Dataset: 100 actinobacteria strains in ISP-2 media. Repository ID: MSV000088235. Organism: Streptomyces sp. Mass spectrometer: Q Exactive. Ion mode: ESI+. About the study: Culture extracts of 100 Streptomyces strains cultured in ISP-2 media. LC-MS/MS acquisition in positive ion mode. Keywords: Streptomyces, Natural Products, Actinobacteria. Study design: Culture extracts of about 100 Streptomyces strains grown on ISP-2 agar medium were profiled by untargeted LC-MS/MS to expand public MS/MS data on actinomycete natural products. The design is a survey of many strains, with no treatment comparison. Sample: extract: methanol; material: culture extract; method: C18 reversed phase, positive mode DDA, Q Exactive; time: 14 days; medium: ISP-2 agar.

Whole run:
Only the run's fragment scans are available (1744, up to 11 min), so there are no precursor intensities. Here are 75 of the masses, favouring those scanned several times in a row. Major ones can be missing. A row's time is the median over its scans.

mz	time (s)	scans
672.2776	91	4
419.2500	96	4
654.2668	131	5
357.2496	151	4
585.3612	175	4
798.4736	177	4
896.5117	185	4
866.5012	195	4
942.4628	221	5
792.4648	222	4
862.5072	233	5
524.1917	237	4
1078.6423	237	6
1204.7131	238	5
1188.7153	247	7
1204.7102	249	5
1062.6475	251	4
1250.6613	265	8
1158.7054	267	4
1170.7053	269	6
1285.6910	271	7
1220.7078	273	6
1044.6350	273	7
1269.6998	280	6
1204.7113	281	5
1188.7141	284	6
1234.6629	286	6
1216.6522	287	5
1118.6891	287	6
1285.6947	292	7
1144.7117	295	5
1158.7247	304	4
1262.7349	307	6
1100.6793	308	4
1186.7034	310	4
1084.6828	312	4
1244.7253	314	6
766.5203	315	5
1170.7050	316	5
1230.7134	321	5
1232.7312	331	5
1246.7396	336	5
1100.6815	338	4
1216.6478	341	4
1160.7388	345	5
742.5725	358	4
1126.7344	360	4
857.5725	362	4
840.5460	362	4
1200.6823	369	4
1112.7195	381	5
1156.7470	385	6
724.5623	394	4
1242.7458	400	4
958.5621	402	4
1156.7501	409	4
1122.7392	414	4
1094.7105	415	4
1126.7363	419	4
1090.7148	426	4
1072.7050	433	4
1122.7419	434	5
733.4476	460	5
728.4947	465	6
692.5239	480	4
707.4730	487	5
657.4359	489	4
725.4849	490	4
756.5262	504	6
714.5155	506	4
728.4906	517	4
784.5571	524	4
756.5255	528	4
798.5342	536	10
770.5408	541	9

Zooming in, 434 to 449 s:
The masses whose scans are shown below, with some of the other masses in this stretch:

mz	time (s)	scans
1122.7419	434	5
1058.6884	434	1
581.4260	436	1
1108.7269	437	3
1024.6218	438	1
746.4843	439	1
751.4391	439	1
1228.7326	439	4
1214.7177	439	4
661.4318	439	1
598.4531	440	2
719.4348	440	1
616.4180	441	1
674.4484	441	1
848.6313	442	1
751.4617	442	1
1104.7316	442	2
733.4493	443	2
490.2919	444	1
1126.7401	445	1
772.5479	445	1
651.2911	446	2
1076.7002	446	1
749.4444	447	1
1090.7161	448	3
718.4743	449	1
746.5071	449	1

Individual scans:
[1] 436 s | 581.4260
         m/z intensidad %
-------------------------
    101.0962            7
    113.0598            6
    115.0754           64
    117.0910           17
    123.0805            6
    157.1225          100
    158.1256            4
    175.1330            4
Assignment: Ion formula probably C30H61O10+. Estimated probability 0.60.
Possible structures for C30H60O10 [M+H]+ (probability):
C=CCOCC(C)OCC(C)OCC(C)OCC(C)OCC(C)OCC(C)OCC(C)OCC(C)OCC(C)O (in silico) 0.11
C=CCOC(C)COC(C)COC(C)COC(C)COC(C)COC(C)COC(C)COC(C)COC(C)CO (in silico) 0.03
none of these 0.86

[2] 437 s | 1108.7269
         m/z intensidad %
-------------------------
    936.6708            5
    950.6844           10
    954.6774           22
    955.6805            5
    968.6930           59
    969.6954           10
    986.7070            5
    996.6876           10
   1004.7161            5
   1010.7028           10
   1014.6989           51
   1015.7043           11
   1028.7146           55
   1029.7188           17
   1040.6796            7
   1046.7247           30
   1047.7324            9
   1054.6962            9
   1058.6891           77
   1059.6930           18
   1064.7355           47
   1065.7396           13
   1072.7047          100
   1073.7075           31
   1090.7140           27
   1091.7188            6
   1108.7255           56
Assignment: Losses from the precursor: H2O to 1090.7140, 2 H2O to 1072.7047, CO2 to 1064.7355.

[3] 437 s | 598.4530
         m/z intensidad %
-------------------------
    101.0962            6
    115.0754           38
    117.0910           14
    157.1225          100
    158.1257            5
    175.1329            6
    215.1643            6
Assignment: Peaks explained: 157.1225 C9H17O2+, 117.0910 C6H13O2+, 115.0754 C6H11O2+, 101.0962 C6H13O+. Likely formula C30H60O10 ([M+NH4]+, ion C30H64NO10+). Estimated probability 0.87.
Possible structures for C30H60O10 [M+NH4]+ (probability):
C=CCOCC(C)OCC(C)OCC(C)OCC(C)OCC(C)OCC(C)OCC(C)OCC(C)OCC(C)O (in silico) 0.09
C=CCOC(C)COC(C)COC(C)COC(C)COC(C)COC(C)COC(C)COC(C)COC(C)CO (in silico) 0.06
none of these 0.85

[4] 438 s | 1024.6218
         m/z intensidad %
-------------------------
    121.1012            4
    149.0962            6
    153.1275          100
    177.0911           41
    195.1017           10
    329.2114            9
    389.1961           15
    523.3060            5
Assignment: Peaks explained: 389.1961 C22H29O6+, 329.2114 C21H29O3+, 195.1017 C11H15O3+, 177.0911 C11H13O2+, 153.1275 C10H17O+, 149.0962 C10H13O+. Tentatively CCC1C(C)OC(C(C)C(O)C(C)C2OC(=O)C=CC=CC(C)C(C(C)C(O)C(C)C3(O)CC(OC4CC(O)C(O)C(C)O4)C(CC)C(C)O3)OC(=O)C=CC=CC2C)=CC1OC1CC(O)C(O)C(C)O1 or a related isomer (C54H86O17, [M+NH4]+). Estimated probability 0.52. Likely class: Macrolides and analogues.
Possible structures for C54H86O17 [M+NH4]+ (probability):
CCC1C(C)OC(C(C)C(O)C(C)C2OC(=O)C=CC=CC(C)C(C(C)C(O)C(C)C3(O)CC(OC4CC(O)C(O)C(C)O4)C(CC)C(C)O3)OC(=O)C=CC=CC2C)=CC1OC1CC(O)C(O)C(C)O1 0.36
CCC1C(C)OC(O)(C(C)C(O)C(C)C2OC(=O)C=CC=CC(C)C(C(C)C(O)C(C)C(=O)OC3OC(C)C(CC)C3C3CC(O)C(O)C(C)O3)OC(=O)C=CC=CC2C)CC1C1CC(O)C(O)C(C)O1 0.03
none of these 0.61

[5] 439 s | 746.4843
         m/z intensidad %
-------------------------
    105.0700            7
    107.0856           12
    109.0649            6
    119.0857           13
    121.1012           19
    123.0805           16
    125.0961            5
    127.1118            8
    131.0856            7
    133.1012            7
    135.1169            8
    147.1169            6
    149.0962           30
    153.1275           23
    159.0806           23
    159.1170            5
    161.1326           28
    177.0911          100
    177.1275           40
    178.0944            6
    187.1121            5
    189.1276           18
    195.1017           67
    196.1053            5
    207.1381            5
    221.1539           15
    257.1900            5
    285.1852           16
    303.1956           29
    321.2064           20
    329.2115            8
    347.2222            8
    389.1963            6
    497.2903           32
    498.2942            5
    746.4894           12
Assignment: Assigned ions: 195.1017 C11H15O3+, 177.1275 C12H17O+, 177.0911 C11H13O2+. Ion formula probably C42H68NO10+. Estimated probability 0.88.
Possible structures for C42H64O10 [M+NH4]+ (probability):
CCC(C=CC(=O)C(C)C(O)C(C)C1OC(=O)C=CC=CC(C)C(C(C)C(O)C(C)C(=O)C=CC(CC)C(C)O)OC(=O)C=CC=CC1C)C(C)O 0.29
none of these 0.71

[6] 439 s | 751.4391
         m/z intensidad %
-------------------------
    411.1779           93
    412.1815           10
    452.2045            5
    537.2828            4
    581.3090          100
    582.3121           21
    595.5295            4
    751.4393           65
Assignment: [M+Na]+ of C42H64O10, probably CCC(C=CC(=O)C(C)C(O)C(C)C1OC(=O)C=CC=CC(C)C(C(C)C(O)C(C)C(=O)C=CC(CC)C(C)O)OC(=O)C=CC=CC1C)C(C)O. Estimated probability 0.72.
Possible structures for C42H64O10 [M+Na]+ (probability):
CCC(C=CC(=O)C(C)C(O)C(C)C1OC(=O)C=CC=CC(C)C(C(C)C(O)C(C)C(=O)C=CC(CC)C(C)O)OC(=O)C=CC=CC1C)C(C)O 0.72
none of these 0.28

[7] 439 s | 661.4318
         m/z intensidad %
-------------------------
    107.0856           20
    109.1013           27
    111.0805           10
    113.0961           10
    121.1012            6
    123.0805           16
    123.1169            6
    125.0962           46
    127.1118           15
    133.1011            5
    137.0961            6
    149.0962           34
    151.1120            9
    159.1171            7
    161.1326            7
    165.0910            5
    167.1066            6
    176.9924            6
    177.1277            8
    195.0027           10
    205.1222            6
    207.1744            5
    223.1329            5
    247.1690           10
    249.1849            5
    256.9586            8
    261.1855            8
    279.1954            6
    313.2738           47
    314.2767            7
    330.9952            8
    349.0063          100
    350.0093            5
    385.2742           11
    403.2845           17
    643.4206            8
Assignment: Small ions: 149.0962 C10H13O+, 125.0962 C8H13O+, 123.0805 C8H11O+, 109.1013 C8H13+, 107.0856 C8H11+.

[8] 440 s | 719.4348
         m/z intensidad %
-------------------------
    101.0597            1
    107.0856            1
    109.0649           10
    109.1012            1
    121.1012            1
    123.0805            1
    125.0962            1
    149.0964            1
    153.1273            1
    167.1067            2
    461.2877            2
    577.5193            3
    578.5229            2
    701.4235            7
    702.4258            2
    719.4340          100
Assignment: Likely formula C38H64O11 ([M+Na]+, ion C38H64NaO11+). This ion alone may not settle the call. Estimated probability 0.92.

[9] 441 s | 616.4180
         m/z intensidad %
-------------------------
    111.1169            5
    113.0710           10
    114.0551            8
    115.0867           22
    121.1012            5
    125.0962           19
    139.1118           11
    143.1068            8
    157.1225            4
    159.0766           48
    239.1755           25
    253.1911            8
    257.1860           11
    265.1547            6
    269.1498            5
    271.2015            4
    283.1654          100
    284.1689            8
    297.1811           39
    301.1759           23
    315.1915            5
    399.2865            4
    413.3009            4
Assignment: Small ions: 159.0766 C6H11N2O3+, 139.1118 C9H15O+, 125.0962 C8H13O+, 115.0867 C5H11N2O+, 113.0710 C5H9N2O+.

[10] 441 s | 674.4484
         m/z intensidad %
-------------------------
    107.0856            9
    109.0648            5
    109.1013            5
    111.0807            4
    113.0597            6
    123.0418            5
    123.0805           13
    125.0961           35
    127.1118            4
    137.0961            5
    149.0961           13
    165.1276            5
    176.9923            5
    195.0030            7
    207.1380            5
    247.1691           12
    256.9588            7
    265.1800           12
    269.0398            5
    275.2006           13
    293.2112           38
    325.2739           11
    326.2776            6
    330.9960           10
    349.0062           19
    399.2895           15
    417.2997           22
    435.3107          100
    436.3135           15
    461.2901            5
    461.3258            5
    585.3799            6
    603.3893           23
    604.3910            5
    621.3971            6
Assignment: Small ions: 149.0961 C10H13O+, 125.0961 C8H13O+, 123.0805 C8H11O+, 113.0597 C6H9O2+, 107.0856 C8H11+.

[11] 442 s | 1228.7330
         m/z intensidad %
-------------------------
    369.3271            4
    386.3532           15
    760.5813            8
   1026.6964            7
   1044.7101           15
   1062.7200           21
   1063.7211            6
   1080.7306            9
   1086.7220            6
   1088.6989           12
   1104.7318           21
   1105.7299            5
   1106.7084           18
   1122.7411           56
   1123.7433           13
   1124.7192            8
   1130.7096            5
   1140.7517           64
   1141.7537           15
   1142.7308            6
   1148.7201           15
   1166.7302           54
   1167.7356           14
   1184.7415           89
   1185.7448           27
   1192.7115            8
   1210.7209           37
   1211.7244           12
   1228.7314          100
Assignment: Likely formula C62H105N3O21 ([M+H]+, ion C62H106N3O21+). Estimated probability 0.90. Likely class: Carboxylic acids and derivatives.
Possible structures for C62H105N3O21 [M+H]+ (probability):
19-O-malonylniphimycin, CNC(=N)NCCCC=CCCCC(C)CC(C)C1OC(=O)C(C)C(O)C=CC(C)C(O)CC(O)C(C)C(O)CCC(C)C(O)CC2(O)OC(CC(OC(=O)CC(=O)O)CC(O)CC(O)C(C)C(O)C=CC=CC1C)CC(OC(=O)CC(=O)O)C2O 0.16
Niphimycin D, CN=C(N)NCCCC=CCCCC(C)CC(C)C1OC(=O)C(C)C(O)C=CC(C)C(O)CC(O)C(C)C(O)CCC(C)C(O)CC2(O)OC(CC(O)CC(OC(=O)CC(=O)O)CC(O)C(C)C(O)C=CC=CC1C)CC(OC(=O)CC(=O)O)C2O 0.09
Niphimycin E, CNC(=N)NCCCC=CCCCC(C)CC(C)C1OC(=O)C(C)C(O)C=CC(C)C(O)CC(O)C(C)C(O)CCC(C)C(OC(=O)CC(=O)O)CC2(O)OC(CC(OC(=O)CC(=O)O)CC(O)CC(O)C(C)C(O)C=CC=CC1C)CC(O)C2O 0.04
CNC(=N)NCCCC=CCCCC(C)CC(C)C1OC(=O)C(C)C(O)C=CC(C)C(O)CC(O)C(C)C(O)CCC(C)C(O)CC2(O)OC(CC(OC(=O)CC(=O)O)CC(O)CC(O)C(C)C(O)C=CC=CC1C)CC(O)C2OC(=O)CC(=O)O 0.03
none of these 0.68

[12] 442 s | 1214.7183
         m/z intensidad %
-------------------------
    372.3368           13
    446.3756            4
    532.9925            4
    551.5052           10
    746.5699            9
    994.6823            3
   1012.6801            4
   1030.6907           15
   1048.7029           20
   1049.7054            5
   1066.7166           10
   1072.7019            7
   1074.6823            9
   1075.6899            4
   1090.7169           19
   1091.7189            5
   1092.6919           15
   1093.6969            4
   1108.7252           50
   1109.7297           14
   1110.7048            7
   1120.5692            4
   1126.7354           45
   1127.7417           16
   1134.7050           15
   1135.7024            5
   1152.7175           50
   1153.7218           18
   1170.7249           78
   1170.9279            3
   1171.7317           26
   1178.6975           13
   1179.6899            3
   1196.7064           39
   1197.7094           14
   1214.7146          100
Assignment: Assigned product ions: 1170.7249 C60H104N3O19+, 1152.7175 C60H102N3O18+, 1126.7354 C59H104N3O17+, 1108.7252 C59H102N3O16+. Tentatively Malonylniphimycin, CNC(=N)NCCCC=CCCCC(C)CC(C)C1OC(=O)C(C)C(O)C=CC(C)C(O)CC(O)C(C)C(O)CCC(C)C(O)CC2(O)OC(CC(OC(=O)CC(=O)O)CC(O)CC(O)CC(O)C=CC=CC1C)CC(OC(=O)CC(=O)O)C2O or a related isomer (C61H103N3O21, [M+H]+). Estimated probability 0.52. Likely class: Carboxylic acids and derivatives.
Possible structures for C61H103N3O21 [M+H]+ (probability):
Malonylniphimycin, CNC(=N)NCCCC=CCCCC(C)CC(C)C1OC(=O)C(C)C(O)C=CC(C)C(O)CC(O)C(C)C(O)CCC(C)C(O)CC2(O)OC(CC(OC(=O)CC(=O)O)CC(O)CC(O)CC(O)C=CC=CC1C)CC(OC(=O)CC(=O)O)C2O 0.18
none of these 0.82

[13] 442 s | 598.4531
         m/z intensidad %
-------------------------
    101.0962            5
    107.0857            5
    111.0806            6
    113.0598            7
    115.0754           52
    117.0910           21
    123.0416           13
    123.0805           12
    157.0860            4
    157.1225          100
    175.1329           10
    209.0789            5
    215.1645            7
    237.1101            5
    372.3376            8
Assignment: Fragment formulas: 157.1225 C9H17O2+, 115.0754 C6H11O2+. Likely formula C30H60O10 ([M+NH4]+, ion C30H64NO10+). Estimated probability 0.83.
Possible structures for C30H60O10 [M+NH4]+ (probability):
C=CCOCC(C)OCC(C)OCC(C)OCC(C)OCC(C)OCC(C)OCC(C)OCC(C)OCC(C)O (in silico) 0.09
C=CCOC(C)COC(C)COC(C)COC(C)COC(C)COC(C)COC(C)COC(C)COC(C)CO (in silico) 0.06
none of these 0.85

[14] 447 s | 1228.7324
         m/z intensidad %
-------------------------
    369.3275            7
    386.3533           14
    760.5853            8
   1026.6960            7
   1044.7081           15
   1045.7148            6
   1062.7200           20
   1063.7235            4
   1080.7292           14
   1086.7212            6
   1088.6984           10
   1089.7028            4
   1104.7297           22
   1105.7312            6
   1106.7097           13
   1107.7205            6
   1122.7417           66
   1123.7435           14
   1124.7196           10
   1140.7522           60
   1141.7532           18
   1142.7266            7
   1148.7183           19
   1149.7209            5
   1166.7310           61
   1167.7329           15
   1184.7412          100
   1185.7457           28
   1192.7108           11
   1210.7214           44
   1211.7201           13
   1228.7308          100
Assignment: Fragment formulas: 1184.7412 C61H106N3O19+, 1166.7310 C61H104N3O18+, 1140.7522 C60H106N3O17+, 1122.7417 C60H104N3O16+. Likely formula C62H105N3O21 ([M+H]+, ion C62H106N3O21+). Estimated probability 0.90. Likely class: Carboxylic acids and derivatives.
Possible structures for C62H105N3O21 [M+H]+ (probability):
19-O-malonylniphimycin, CNC(=N)NCCCC=CCCCC(C)CC(C)C1OC(=O)C(C)C(O)C=CC(C)C(O)CC(O)C(C)C(O)CCC(C)C(O)CC2(O)OC(CC(OC(=O)CC(=O)O)CC(O)CC(O)C(C)C(O)C=CC=CC1C)CC(OC(=O)CC(=O)O)C2O 0.16
Niphimycin D, CN=C(N)NCCCC=CCCCC(C)CC(C)C1OC(=O)C(C)C(O)C=CC(C)C(O)CC(O)C(C)C(O)CCC(C)C(O)CC2(O)OC(CC(O)CC(OC(=O)CC(=O)O)CC(O)C(C)C(O)C=CC=CC1C)CC(OC(=O)CC(=O)O)C2O 0.09
Niphimycin E, CNC(=N)NCCCC=CCCCC(C)CC(C)C1OC(=O)C(C)C(O)C=CC(C)C(O)CC(O)C(C)C(O)CCC(C)C(OC(=O)CC(=O)O)CC2(O)OC(CC(OC(=O)CC(=O)O)CC(O)CC(O)C(C)C(O)C=CC=CC1C)CC(O)C2O 0.04
CNC(=N)NCCCC=CCCCC(C)CC(C)C1OC(=O)C(C)C(O)C=CC(C)C(O)CC(O)C(C)C(O)CCC(C)C(O)CC2(O)OC(CC(OC(=O)CC(=O)O)CC(O)CC(O)C(C)C(O)C=CC=CC1C)CC(O)C2OC(=O)CC(=O)O 0.03
none of these 0.68

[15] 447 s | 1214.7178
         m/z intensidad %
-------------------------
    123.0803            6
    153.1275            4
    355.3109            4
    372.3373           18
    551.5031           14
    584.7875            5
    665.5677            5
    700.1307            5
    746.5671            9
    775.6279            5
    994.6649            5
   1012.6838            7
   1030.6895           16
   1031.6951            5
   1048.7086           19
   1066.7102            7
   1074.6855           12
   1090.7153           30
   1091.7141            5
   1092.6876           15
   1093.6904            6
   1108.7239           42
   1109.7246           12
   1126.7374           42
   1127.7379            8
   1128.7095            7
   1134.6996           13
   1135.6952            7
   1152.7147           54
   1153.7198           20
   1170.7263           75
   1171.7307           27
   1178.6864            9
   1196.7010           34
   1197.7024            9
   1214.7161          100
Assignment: Assigned ions: 1170.7263 C60H104N3O19+, 1152.7147 C60H102N3O18+, 1126.7374 C59H104N3O17+, 1108.7239 C59H102N3O16+. Tentatively Malonylniphimycin, CNC(=N)NCCCC=CCCCC(C)CC(C)C1OC(=O)C(C)C(O)C=CC(C)C(O)CC(O)C(C)C(O)CCC(C)C(O)CC2(O)OC(CC(OC(=O)CC(=O)O)CC(O)CC(O)CC(O)C=CC=CC1C)CC(OC(=O)CC(=O)O)C2O or a related isomer (C61H103N3O21, [M+H]+). Estimated probability 0.52. Likely class: Carboxylic acids and derivatives.
Possible structures for C61H103N3O21 [M+H]+ (probability):
Malonylniphimycin, CNC(=N)NCCCC=CCCCC(C)CC(C)C1OC(=O)C(C)C(O)C=CC(C)C(O)CC(O)C(C)C(O)CCC(C)C(O)CC2(O)OC(CC(OC(=O)CC(=O)O)CC(O)CC(O)CC(O)C=CC=CC1C)CC(OC(=O)CC(=O)O)C2O 0.18
none of these 0.82

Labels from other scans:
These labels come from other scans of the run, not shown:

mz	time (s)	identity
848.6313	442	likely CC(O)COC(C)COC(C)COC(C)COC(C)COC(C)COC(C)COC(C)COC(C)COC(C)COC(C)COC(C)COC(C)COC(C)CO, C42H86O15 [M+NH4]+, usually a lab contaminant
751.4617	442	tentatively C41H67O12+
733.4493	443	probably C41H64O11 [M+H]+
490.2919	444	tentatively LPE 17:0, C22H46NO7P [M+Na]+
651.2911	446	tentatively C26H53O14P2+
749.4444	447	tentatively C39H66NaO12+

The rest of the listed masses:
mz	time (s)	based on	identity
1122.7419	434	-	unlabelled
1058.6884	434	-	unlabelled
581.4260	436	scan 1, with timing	probably [M+H]+ of the molecule that gives 598.4531 (C30H60O10)
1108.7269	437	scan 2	unlabelled
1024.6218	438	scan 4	tentatively CCC1C(C)OC(C(C)C(O)C(C)C2OC(=O)C=CC=CC(C)C(C(C)C(O)C(C)C3(O)CC(OC4CC(O)C(O)C(C)O4)C(CC)C(C)O3)OC(=O)C=CC=CC2C)=CC1OC1CC(O)C(O)C(C)O1 or an isomer, C54H86O17 [M+NH4]+
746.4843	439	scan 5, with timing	probably [M+NH4]+ of the molecule that gives 751.4391 (C42H64O10)
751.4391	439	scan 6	likely CCC(C=CC(=O)C(C)C(O)C(C)C1OC(=O)C=CC=CC(C)C(C(C)C(O)C(C)C(=O)C=CC(CC)C(C)O)OC(=O)C=CC=CC1C)C(C)O, C42H64O10 [M+Na]+
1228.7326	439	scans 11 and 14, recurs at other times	probably C62H105N3O21 [M+H]+ (perhaps background, or a peak's tail)
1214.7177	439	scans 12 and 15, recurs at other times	tentatively Malonylniphimycin or an isomer, C61H103N3O21 [M+H]+ (perhaps background, or a peak's tail)
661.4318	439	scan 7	unlabelled
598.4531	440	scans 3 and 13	probably C30H60O10 [M+NH4]+
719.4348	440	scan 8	probably C38H64O11 [M+Na]+
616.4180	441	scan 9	unlabelled
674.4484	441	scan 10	unlabelled
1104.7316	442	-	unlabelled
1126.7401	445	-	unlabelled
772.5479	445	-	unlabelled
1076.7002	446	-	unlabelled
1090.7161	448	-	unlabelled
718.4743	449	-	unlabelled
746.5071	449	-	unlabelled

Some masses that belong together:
- At 439 s, 2 masses probably come from one molecule, likely CCC(C=CC(=O)C(C)C(O)C(C)C1OC(=O)C=CC=CC(C)C(C(C)C(O)C(C)C(=O)C=CC(CC)C(C)O)OC(=O)C=CC=CC1C)C(C)O (C42H64O10): 751.4391 [M+Na]+ and 746.4843 [M+NH4]+.
- At 440 s, 2 masses probably come from one molecule, C30H60O10: 598.4531 [M+NH4]+ and 581.4260 [M+H]+.